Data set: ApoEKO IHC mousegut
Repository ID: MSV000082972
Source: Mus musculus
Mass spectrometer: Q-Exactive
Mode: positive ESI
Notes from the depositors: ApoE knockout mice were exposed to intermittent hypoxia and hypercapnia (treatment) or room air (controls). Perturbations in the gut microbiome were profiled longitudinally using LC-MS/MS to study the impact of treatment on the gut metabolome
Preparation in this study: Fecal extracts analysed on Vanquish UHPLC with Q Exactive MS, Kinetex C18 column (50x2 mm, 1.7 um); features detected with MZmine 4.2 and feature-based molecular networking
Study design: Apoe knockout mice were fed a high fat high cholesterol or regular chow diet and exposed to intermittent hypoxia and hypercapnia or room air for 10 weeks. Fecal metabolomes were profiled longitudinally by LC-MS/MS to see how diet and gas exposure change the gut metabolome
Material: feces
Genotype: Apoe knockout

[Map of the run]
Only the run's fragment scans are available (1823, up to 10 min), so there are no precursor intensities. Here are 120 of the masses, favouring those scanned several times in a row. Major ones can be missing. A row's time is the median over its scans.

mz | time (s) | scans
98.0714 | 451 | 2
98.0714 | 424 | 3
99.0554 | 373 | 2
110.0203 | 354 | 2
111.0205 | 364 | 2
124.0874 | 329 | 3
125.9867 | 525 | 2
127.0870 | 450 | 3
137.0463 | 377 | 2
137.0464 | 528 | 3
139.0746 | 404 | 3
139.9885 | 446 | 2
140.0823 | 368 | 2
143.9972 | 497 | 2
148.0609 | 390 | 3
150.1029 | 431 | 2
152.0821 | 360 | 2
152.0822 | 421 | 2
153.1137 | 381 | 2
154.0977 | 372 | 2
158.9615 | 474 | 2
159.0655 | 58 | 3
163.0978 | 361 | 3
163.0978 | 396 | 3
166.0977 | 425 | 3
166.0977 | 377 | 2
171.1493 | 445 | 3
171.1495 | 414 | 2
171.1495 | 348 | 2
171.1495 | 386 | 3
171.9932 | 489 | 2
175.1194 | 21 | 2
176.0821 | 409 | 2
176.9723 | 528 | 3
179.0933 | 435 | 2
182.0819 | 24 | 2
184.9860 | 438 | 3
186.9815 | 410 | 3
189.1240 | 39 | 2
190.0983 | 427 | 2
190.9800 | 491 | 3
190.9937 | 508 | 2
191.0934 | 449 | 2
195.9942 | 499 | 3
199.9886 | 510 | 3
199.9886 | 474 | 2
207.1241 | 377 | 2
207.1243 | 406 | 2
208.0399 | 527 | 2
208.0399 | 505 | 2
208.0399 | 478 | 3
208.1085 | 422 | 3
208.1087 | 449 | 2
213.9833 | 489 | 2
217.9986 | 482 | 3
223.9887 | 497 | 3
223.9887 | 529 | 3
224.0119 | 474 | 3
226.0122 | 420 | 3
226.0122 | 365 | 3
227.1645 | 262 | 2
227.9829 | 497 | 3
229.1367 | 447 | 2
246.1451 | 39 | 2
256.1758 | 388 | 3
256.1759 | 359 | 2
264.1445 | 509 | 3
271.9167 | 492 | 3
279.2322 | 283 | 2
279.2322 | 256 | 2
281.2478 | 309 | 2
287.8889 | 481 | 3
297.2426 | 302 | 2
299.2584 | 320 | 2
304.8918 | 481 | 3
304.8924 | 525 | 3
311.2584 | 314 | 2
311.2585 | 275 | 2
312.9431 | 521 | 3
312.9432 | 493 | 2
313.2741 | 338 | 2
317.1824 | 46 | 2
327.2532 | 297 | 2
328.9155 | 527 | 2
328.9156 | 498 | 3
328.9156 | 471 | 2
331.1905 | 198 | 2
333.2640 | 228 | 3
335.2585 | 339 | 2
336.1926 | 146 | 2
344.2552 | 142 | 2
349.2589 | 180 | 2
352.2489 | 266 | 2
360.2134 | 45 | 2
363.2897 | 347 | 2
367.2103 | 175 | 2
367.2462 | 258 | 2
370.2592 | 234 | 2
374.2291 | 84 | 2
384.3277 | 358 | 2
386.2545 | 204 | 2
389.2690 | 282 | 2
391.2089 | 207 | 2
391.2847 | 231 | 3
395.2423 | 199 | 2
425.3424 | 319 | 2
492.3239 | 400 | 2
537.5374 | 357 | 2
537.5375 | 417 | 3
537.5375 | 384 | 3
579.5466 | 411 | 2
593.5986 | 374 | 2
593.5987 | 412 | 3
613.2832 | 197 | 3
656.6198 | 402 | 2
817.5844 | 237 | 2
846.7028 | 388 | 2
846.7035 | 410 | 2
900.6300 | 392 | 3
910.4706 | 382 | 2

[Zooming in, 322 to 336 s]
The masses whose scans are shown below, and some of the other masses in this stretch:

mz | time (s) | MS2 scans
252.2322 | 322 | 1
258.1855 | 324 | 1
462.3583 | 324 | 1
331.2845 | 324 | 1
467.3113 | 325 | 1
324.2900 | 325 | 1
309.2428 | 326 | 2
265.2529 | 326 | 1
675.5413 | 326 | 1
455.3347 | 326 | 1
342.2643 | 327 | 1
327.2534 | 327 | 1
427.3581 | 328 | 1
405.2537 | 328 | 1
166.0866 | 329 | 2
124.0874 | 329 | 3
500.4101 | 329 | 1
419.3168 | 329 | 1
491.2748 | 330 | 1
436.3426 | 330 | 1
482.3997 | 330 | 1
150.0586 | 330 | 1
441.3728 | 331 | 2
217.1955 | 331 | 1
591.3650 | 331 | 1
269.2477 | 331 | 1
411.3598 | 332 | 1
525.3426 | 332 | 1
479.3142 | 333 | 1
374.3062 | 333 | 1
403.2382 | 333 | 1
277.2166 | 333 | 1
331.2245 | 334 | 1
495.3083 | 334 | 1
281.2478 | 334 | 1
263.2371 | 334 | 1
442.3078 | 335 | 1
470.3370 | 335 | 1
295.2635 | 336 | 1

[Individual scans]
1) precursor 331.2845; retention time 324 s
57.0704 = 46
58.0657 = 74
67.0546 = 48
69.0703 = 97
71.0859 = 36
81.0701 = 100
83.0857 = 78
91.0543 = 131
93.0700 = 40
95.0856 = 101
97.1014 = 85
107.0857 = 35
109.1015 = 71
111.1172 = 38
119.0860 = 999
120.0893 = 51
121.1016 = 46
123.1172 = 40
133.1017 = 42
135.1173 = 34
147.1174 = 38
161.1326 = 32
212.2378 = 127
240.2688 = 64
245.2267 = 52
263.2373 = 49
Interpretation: Likely formula C19H38O4 ([M+H]+, ion C19H39O4+). (p = 0.97).
Peak formulas, by exact mass:
  263.2373 C18H31O+
  245.2267 C18H29+
  133.1017 C10H13+
  121.1016 C9H13+
  119.0860 C9H11+
  109.1015 C8H13+
  97.1014 C7H13+
  95.0856 C7H11+
  91.0543 C7H7+
  83.0857 C6H11+
  81.0701 C6H9+
  69.0703 C5H9+
  67.0546 C5H7+
  57.0704 C4H9+
Possible structures for C19H38O4 [M+H]+ (probability):
  methyl 9,10-dihydroxyoctadecanoate, CCCCCCCCC(O)C(O)CCCCCCCC(=O)OC: 10%
  other: 90%

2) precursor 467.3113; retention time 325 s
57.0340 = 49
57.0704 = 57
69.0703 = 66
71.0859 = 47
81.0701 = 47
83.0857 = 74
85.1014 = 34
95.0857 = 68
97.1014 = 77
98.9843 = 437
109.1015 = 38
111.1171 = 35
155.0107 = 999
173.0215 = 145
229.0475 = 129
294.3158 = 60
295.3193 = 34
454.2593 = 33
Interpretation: Probably LPA 20:0, C23H47O7P, as [M+H]+. (p = 0.73).
Peak formulas, by exact mass:
  229.0475 C6H14O7P+
  173.0215 C3H10O6P+
  155.0107 C3H8O5P+
  98.9843 H4O4P+
  97.1014 C7H13+
  95.0857 C7H11+
  83.0857 C6H11+
  81.0701 C6H9+
  71.0859 C5H11+
  69.0703 C5H9+
  57.0704 C4H9+
  57.0340 C3H5O+

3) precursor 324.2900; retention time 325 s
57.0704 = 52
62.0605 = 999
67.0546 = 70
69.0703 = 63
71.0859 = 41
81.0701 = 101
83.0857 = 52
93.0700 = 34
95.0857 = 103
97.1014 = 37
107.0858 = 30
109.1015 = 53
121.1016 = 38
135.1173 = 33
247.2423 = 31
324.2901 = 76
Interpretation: [M+H]+ of NAE 18:2, C20H37NO2. (p = 0.97).
Peak formulas, by exact mass:
  324.2901 C20H38NO2+ (precursor)
  109.1015 C8H13+
  95.0857 C7H11+
  83.0857 C6H11+
  81.0701 C6H9+
  71.0859 C5H11+
  69.0703 C5H9+
  67.0546 C5H7+
  62.0605 C2H8NO+
  57.0704 C4H9+

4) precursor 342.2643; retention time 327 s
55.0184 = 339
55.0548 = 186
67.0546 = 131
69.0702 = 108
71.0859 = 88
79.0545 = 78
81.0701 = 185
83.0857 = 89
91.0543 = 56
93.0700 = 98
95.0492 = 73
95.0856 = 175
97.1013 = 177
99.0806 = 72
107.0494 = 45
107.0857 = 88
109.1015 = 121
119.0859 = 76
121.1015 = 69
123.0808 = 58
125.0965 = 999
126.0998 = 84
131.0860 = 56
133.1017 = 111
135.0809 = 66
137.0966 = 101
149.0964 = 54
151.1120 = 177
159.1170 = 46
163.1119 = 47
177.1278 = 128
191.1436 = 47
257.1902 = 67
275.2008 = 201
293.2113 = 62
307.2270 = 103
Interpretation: The ion is C19H36NO4+. (p = 1.00).
Peak formulas, by exact mass:
  307.2270 C19H31O3+
  293.2113 C18H29O3+
  275.2008 C18H27O2+
  257.1902 C18H25O+
  177.1278 C12H17O+
  163.1119 C11H15O+
  159.1170 C12H15+
  151.1120 C10H15O+
  149.0964 C10H13O+
  137.0966 C9H13O+
  135.0809 C9H11O+
  133.1017 C10H13+
  131.0860 C10H11+
  125.0965 C8H13O+
  123.0808 C8H11O+
  121.1015 C9H13+
  119.0859 C9H11+
  109.1015 C8H13+
  107.0857 C8H11+
  107.0494 C7H7O+
  99.0806 C6H11O+
  97.1013 C7H13+
  95.0856 C7H11+
  95.0492 C6H7O+
  93.0700 C7H9+
  91.0543 C7H7+
  83.0857 C6H11+
  81.0701 C6H9+
  79.0545 C6H7+
  71.0859 C5H11+
  69.0702 C5H9+
  67.0546 C5H7+
  55.0548 C4H7+
  55.0184 C3H3O+

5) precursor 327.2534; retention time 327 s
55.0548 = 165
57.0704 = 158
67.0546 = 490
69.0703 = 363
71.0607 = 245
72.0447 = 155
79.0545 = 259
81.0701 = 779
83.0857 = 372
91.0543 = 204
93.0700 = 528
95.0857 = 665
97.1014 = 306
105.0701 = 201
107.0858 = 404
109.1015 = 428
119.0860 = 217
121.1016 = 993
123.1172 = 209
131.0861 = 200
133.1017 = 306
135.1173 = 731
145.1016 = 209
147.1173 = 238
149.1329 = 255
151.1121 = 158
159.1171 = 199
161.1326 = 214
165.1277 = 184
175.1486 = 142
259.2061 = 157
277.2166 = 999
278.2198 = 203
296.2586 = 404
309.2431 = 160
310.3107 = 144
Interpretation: The ion is C19H35O4+. (p = 1.00).
Peak formulas, by exact mass:
  309.2431 C19H33O3+
  277.2166 C18H29O2+
  259.2061 C18H27O+
  175.1486 C13H19+
  165.1277 C11H17O+
  161.1326 C12H17+
  159.1171 C12H15+
  151.1121 C10H15O+
  149.1329 C11H17+
  147.1173 C11H15+
  145.1016 C11H13+
  135.1173 C10H15+
  133.1017 C10H13+
  131.0861 C10H11+
  123.1172 C9H15+
  121.1016 C9H13+
  119.0860 C9H11+
  109.1015 C8H13+
  107.0858 C8H11+
  105.0701 C8H9+
  97.1014 C7H13+
  95.0857 C7H11+
  93.0700 C7H9+
  91.0543 C7H7+
  83.0857 C6H11+
  81.0701 C6H9+
  79.0545 C6H7+
  69.0703 C5H9+
  67.0546 C5H7+
  57.0704 C4H9+
  55.0548 C4H7+

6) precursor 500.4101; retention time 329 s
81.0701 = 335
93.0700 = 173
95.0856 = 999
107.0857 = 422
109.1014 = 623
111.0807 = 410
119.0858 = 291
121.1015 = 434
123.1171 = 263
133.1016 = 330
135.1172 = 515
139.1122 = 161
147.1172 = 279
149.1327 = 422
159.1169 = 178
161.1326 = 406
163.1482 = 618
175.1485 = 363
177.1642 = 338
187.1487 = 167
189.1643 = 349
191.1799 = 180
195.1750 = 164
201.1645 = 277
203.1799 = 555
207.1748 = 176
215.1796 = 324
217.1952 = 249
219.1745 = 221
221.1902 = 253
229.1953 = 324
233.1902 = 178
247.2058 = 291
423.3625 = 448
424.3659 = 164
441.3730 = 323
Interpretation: Best ion formula, uncertain: C32H54NO3+. (p = 0.76).
Peak formulas, by exact mass:
  441.3730 C30H49O2+
  423.3625 C30H47O+
  247.2058 C17H27O+
  233.1902 C16H25O+
  229.1953 C17H25+
  221.1902 C15H25O+
  219.1745 C15H23O+
  217.1952 C16H25+
  215.1796 C16H23+
  207.1748 C14H23O+
  203.1799 C15H23+
  201.1645 C15H21+
  195.1750 C13H23O+
  191.1799 C14H23+
  189.1643 C14H21+
  187.1487 C14H19+
  177.1642 C13H21+
  175.1485 C13H19+
  163.1482 C12H19+
  161.1326 C12H17+
  159.1169 C12H15+
  149.1327 C11H17+
  147.1172 C11H15+
  139.1122 C9H15O+
  135.1172 C10H15+
  133.1016 C10H13+
  123.1171 C9H15+
  121.1015 C9H13+
  119.0858 C9H11+
  111.0807 C7H11O+
  109.1014 C8H13+
  107.0857 C8H11+
  95.0856 C7H11+
  93.0700 C7H9+
  81.0701 C6H9+

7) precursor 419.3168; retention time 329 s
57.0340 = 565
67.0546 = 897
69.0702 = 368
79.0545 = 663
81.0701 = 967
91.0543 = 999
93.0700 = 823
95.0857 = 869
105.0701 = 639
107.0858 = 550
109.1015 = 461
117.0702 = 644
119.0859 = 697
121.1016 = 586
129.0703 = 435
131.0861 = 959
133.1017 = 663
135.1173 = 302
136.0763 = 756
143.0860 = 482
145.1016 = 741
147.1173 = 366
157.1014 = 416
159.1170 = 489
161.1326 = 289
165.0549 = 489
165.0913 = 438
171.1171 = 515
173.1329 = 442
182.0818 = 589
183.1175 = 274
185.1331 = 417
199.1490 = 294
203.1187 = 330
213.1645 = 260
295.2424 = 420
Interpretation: Tentative formulas, best first: C26H43O4+ 0.73. Under C26H43O4+: peaks explained: 213.1645 C16H21+, 199.1490 C15H19+, 185.1331 C14H17+, 183.1175 C14H15+, 173.1329 C13H17+, 171.1171 C13H15+, 165.0913 C10H13O2+, 165.0549 C9H9O3+, 161.1326 C12H17+, 159.1170 C12H15+, 157.1014 C12H13+, 147.1173 C11H15+, 145.1016 C11H13+, 143.0860 C11H11+, 135.1173 C10H15+, 133.1017 C10H13+, 131.0861 C10H11+, 129.0703 C10H9+, 121.1016 C9H13+, 119.0859 C9H11+, 117.0702 C9H9+, 109.1015 C8H13+, 107.0858 C8H11+, 105.0701 C8H9+, 95.0857 C7H11+, 93.0700 C7H9+, 91.0543 C7H7+, 81.0701 C6H9+, 79.0545 C6H7+, 69.0702 C5H9+, 67.0546 C5H7+, 57.0340 C3H5O+.

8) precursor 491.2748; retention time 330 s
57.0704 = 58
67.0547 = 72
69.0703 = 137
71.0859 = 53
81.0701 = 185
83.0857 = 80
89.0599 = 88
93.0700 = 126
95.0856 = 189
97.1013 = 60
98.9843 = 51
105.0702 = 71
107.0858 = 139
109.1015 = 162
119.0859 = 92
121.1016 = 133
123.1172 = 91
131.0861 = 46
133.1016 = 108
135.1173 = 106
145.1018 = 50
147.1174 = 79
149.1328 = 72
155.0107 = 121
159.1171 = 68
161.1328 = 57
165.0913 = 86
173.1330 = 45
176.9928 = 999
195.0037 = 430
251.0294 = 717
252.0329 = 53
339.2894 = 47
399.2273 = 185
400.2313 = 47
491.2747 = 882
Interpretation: Probably LPG O-16:1, C22H45O8P, as [M+Na]+. This ion alone may not settle the call. (p = 0.80).
Peak formulas, by exact mass:
  491.2747 C22H45NaO8P+ (precursor)
  399.2273 C19H37NaO5P+
  339.2894 C21H39O3+
  251.0294 C6H13NaO7P+
  195.0037 C3H9NaO6P+
  176.9928 C3H7NaO5P+
  173.1330 C13H17+
  165.0913 C10H13O2+
  161.1328 C12H17+
  159.1171 C12H15+
  149.1328 C11H17+
  147.1174 C11H15+
  145.1018 C11H13+
  135.1173 C10H15+
  133.1016 C10H13+
  131.0861 C10H11+
  123.1172 C9H15+
  121.1016 C9H13+
  119.0859 C9H11+
  109.1015 C8H13+
  107.0858 C8H11+
  105.0702 C8H9+
  97.1013 C7H13+
  95.0856 C7H11+
  93.0700 C7H9+
  89.0599 C4H9O2+
  83.0857 C6H11+
  81.0701 C6H9+
  71.0859 C5H11+
  69.0703 C5H9+
  67.0547 C5H7+
  57.0704 C4H9+

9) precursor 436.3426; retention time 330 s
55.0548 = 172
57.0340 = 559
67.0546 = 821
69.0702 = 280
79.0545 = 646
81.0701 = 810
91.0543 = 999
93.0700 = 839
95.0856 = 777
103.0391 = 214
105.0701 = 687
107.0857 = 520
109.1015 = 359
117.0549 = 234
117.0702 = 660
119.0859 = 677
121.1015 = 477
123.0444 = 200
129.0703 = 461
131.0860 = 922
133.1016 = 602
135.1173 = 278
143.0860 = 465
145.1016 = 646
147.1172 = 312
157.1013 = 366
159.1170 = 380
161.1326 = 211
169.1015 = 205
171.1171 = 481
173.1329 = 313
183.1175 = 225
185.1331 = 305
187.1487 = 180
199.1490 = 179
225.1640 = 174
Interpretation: The ion is C26H46NO4+. (p = 0.99).
Peak formulas, by exact mass:
  225.1640 C17H21+
  199.1490 C15H19+
  187.1487 C14H19+
  185.1331 C14H17+
  183.1175 C14H15+
  173.1329 C13H17+
  171.1171 C13H15+
  169.1015 C13H13+
  161.1326 C12H17+
  159.1170 C12H15+
  157.1013 C12H13+
  147.1172 C11H15+
  145.1016 C11H13+
  143.0860 C11H11+
  135.1173 C10H15+
  133.1016 C10H13+
  131.0860 C10H11+
  129.0703 C10H9+
  123.0444 C7H7O2+
  121.1015 C9H13+
  119.0859 C9H11+
  117.0702 C9H9+
  117.0549 C5H9O3+
  109.1015 C8H13+
  107.0857 C8H11+
  105.0701 C8H9+
  103.0391 C4H7O3+
  95.0856 C7H11+
  93.0700 C7H9+
  91.0543 C7H7+
  81.0701 C6H9+
  79.0545 C6H7+
  69.0702 C5H9+
  67.0546 C5H7+
  57.0340 C3H5O+
  55.0548 C4H7+

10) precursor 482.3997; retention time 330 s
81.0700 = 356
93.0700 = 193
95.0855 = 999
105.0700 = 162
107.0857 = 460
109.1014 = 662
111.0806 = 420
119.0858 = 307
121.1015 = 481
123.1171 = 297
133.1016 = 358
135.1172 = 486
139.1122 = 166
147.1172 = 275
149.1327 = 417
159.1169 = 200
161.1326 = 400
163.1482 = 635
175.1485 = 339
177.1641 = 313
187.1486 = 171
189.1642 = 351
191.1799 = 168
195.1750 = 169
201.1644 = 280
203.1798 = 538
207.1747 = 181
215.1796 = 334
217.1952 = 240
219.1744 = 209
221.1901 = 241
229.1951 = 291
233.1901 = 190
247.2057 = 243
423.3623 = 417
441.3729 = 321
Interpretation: Best ion formula, uncertain: C32H52NO2+. This ion alone may not settle the call. (p = 0.77).
Peak formulas, by exact mass:
  441.3729 C30H49O2+
  423.3623 C30H47O+
  247.2057 C17H27O+
  233.1901 C16H25O+
  229.1951 C17H25+
  221.1901 C15H25O+
  219.1744 C15H23O+
  217.1952 C16H25+
  215.1796 C16H23+
  207.1747 C14H23O+
  203.1798 C15H23+
  201.1644 C15H21+
  195.1750 C13H23O+
  191.1799 C14H23+
  189.1642 C14H21+
  187.1486 C14H19+
  177.1641 C13H21+
  175.1485 C13H19+
  163.1482 C12H19+
  161.1326 C12H17+
  159.1169 C12H15+
  149.1327 C11H17+
  147.1172 C11H15+
  139.1122 C9H15O+
  135.1172 C10H15+
  133.1016 C10H13+
  123.1171 C9H15+
  121.1015 C9H13+
  119.0858 C9H11+
  111.0806 C7H11O+
  109.1014 C8H13+
  107.0857 C8H11+
  105.0700 C8H9+
  95.0855 C7H11+
  93.0700 C7H9+
  81.0700 C6H9+

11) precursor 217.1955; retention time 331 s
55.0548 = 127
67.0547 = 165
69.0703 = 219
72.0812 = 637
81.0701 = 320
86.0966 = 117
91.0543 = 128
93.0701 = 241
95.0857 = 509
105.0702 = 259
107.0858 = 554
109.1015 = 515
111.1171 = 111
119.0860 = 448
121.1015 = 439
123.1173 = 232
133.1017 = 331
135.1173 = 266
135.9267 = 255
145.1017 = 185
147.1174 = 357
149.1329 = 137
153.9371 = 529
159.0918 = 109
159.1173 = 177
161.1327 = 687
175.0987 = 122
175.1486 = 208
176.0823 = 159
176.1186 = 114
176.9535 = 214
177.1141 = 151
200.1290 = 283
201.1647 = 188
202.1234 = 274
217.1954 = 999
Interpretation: Possibly a dimer of the ion at 109.1015. Losses from the precursor: C3H6 to 175.1486, C4H8 to 161.1327, C5H8 to 149.1329. Fragments with one fitting formula: 161.1327 C12H17+, 159.1173 C12H15+, 149.1329 C11H17+, 147.1174 C11H15+, 145.1017 C11H13+, 135.1173 C10H15+, 133.1017 C10H13+, 123.1173 C9H15+, 121.1015 C9H13+, 119.0860 C9H11+, 111.1171 C8H15+, 109.1015 C8H13+, 107.0858 C8H11+, 105.0702 C8H9+, 95.0857 C7H11+, 93.0701 C7H9+, 91.0543 C7H7+, 81.0701 C6H9+, 69.0703 C5H9+, 67.0547 C5H7+, 55.0548 C4H7+.

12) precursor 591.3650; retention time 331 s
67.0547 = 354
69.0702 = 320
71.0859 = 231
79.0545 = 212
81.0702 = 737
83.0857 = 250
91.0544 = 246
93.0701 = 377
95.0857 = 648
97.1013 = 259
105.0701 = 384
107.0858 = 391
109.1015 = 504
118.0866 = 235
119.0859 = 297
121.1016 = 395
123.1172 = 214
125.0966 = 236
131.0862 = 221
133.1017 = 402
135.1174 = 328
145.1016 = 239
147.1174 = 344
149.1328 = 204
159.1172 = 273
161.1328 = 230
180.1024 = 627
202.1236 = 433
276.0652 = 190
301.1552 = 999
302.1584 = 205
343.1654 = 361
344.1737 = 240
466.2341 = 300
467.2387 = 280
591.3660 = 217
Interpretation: Best ion formula, uncertain: C32H51N2O8+. (p = 0.52).
Peak formulas, by exact mass:
  591.3660 C32H51N2O8+ (precursor)
  467.2387 C23H35N2O8+
  466.2341 C23H34N2O8+•
  344.1737 C19H24N2O4+•
  343.1654 C19H23N2O4+
  301.1552 C17H21N2O3+
  276.0652 C17H10NO3+
  202.1236 C13H16NO+
  180.1024 C10H14NO2+
  161.1328 C12H17+
  159.1172 C12H15+
  149.1328 C11H17+
  147.1174 C11H15+
  145.1016 C11H13+
  135.1174 C10H15+
  133.1017 C10H13+
  131.0862 C10H11+
  125.0966 C8H13O+
  123.1172 C9H15+
  121.1016 C9H13+
  119.0859 C9H11+
  118.0866 C5H12NO2+
  109.1015 C8H13+
  107.0858 C8H11+
  105.0701 C8H9+
  97.1013 C7H13+
  95.0857 C7H11+
  93.0701 C7H9+
  91.0544 C7H7+
  83.0857 C6H11+
  81.0702 C6H9+
  79.0545 C6H7+
  71.0859 C5H11+
  69.0702 C5H9+
  67.0547 C5H7+

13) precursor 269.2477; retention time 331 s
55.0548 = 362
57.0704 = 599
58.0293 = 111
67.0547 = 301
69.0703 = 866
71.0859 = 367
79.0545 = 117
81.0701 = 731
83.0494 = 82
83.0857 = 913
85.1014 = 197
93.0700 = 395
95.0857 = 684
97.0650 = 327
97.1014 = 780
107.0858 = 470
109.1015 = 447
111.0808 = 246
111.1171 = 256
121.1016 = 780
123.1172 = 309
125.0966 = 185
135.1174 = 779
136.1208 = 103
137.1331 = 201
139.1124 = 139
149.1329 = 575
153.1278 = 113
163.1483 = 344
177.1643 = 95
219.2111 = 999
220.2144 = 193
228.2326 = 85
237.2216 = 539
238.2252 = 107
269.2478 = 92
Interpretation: The ion is C17H33O2+. (p = 1.00).
Peak formulas, by exact mass:
  269.2478 C17H33O2+ (precursor)
  237.2216 C16H29O+
  219.2111 C16H27+
  153.1278 C10H17O+
  139.1124 C9H15O+
  137.1331 C10H17+
  135.1174 C10H15+
  125.0966 C8H13O+
  123.1172 C9H15+
  121.1016 C9H13+
  111.1171 C8H15+
  111.0808 C7H11O+
  109.1015 C8H13+
  107.0858 C8H11+
  97.1014 C7H13+
  97.0650 C6H9O+
  95.0857 C7H11+
  93.0700 C7H9+
  85.1014 C6H13+
  83.0857 C6H11+
  83.0494 C5H7O+
  81.0701 C6H9+
  79.0545 C6H7+
  71.0859 C5H11+
  69.0703 C5H9+
  67.0547 C5H7+
  57.0704 C4H9+
  55.0548 C4H7+
Possible structures for C17H34O3 [M+H-H2O]+ (probability):
  methyl 7-hydroxyhexadecanoate, CCCCCCCCCC(O)CCCCCC(=O)OC: 7%
  methyl 10-hydroxyhexadecanoate, CCCCCCC(O)CCCCCCCCC(=O)OC: 7%
  methyl 8-hydroxyhexadecanoate, CCCCCCCCC(O)CCCCCCC(=O)OC: 6%
  methyl 6-hydroxyhexadecanoate, CCCCCCCCCCC(O)CCCCC(=O)OC: 5%
  methyl 9-hydroxyhexadecanoate, CCCCCCCC(O)CCCCCCCC(=O)OC: 3%
  other: 72%

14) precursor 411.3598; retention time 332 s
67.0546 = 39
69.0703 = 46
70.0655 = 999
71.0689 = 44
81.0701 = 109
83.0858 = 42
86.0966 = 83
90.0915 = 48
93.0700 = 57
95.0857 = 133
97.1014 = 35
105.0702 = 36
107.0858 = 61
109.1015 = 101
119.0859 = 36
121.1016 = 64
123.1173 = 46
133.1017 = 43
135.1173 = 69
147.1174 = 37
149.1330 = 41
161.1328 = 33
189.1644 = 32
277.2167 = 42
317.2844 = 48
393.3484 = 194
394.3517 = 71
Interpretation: Tentative formulas, best first: C24H47N2O3+ 0.84. Top candidate: [M+H]+ of C24H46N2O3. Under C24H47N2O3+: peaks explained: 393.3484 C24H45N2O2+, 317.2844 C22H37O+, 149.1330 C11H17+, 135.1173 C10H15+, 133.1017 C10H13+, 123.1173 C9H15+, 121.1016 C9H13+, 109.1015 C8H13+, 107.0858 C8H11+, 95.0857 C7H11+, 93.0700 C7H9+, 90.0915 C4H12NO+, 86.0966 C5H12N+, 83.0858 C6H11+, 81.0701 C6H9+, 70.0655 C4H8N+, 69.0703 C5H9+.

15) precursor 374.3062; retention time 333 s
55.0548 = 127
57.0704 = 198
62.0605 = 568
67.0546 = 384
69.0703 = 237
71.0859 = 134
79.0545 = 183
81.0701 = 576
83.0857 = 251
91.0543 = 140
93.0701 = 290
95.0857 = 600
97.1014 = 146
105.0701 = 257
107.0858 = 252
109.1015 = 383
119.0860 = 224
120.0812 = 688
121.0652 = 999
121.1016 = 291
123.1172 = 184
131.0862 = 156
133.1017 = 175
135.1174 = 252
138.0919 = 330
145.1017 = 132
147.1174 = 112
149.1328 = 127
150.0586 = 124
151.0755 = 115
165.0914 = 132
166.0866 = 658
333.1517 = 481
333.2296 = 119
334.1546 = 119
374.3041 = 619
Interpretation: Lipid: NAE 22:5 (C24H39NO2, [M+H]+).
Peak formulas, by exact mass:
  374.3041 C24H40NO2+ (precursor)
  166.0866 C9H12NO2+
  165.0914 C10H13O2+
  151.0755 C9H11O2+
  149.1328 C11H17+
  147.1174 C11H15+
  145.1017 C11H13+
  138.0919 C8H12NO+
  135.1174 C10H15+
  133.1017 C10H13+
  131.0862 C10H11+
  123.1172 C9H15+
  121.1016 C9H13+
  121.0652 C8H9O+
  120.0812 C8H10N+
  119.0860 C9H11+
  109.1015 C8H13+
  107.0858 C8H11+
  105.0701 C8H9+
  97.1014 C7H13+
  95.0857 C7H11+
  93.0701 C7H9+
  91.0543 C7H7+
  83.0857 C6H11+
  81.0701 C6H9+
  79.0545 C6H7+
  71.0859 C5H11+
  69.0703 C5H9+
  67.0546 C5H7+
  62.0605 C2H8NO+
  57.0704 C4H9+
  55.0548 C4H7+

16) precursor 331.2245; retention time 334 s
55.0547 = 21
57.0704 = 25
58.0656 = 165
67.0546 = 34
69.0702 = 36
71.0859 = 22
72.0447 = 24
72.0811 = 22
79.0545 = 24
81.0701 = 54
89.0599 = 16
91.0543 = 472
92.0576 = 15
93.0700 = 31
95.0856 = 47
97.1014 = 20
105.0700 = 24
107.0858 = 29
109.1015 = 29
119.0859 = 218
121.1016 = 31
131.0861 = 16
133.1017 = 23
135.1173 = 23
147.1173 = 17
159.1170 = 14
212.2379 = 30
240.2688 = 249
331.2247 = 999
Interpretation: The ion is C19H32NaO3+. This ion alone may not settle the call. (p = 0.94).
Peak formulas, by exact mass:
  331.2247 C19H32NaO3+ (precursor)
  135.1173 C10H15+
  133.1017 C10H13+
  121.1016 C9H13+
  119.0859 C9H11+
  109.1015 C8H13+
  107.0858 C8H11+
  105.0700 C8H9+
  97.1014 C7H13+
  95.0856 C7H11+
  93.0700 C7H9+
  91.0543 C7H7+
  81.0701 C6H9+
  79.0545 C6H7+
  71.0859 C5H11+
  69.0702 C5H9+
  67.0546 C5H7+
  57.0704 C4H9+
  55.0547 C4H7+

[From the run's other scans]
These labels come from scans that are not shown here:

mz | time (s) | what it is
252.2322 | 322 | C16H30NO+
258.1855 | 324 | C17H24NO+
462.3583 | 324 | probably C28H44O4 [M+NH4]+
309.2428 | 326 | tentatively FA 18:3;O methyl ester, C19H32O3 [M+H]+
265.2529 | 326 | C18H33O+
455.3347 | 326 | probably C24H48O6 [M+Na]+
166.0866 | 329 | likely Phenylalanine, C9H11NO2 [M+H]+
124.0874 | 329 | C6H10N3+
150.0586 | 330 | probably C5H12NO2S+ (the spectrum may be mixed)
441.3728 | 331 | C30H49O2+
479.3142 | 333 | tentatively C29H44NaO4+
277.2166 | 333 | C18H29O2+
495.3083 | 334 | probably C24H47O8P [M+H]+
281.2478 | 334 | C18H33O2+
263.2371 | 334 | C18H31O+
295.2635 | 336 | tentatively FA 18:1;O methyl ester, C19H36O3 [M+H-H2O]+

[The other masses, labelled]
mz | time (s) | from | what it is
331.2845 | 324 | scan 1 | probably C19H38O4 [M+H]+
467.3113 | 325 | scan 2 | likely LPA 20:0, C23H47O7P [M+H]+
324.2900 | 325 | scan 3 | NAE 18:2, C20H37NO2 [M+H]+
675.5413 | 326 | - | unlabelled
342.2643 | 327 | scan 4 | C19H36NO4+
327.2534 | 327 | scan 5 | C19H35O4+
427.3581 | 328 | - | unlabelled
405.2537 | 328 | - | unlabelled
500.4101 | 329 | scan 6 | tentatively C32H54NO3+
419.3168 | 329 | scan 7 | unlabelled
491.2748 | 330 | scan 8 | likely LPG O-16:1, C22H45O8P [M+Na]+
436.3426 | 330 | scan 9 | C26H46NO4+
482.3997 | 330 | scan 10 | tentatively C32H52NO2+
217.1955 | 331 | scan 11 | unlabelled
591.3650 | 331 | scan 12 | tentatively C32H51N2O8+
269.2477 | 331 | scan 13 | C17H33O2+
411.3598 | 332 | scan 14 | unlabelled
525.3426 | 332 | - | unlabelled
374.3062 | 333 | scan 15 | NAE 22:5, C24H39NO2 [M+H]+
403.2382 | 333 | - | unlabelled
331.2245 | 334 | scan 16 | probably C19H32NaO3+
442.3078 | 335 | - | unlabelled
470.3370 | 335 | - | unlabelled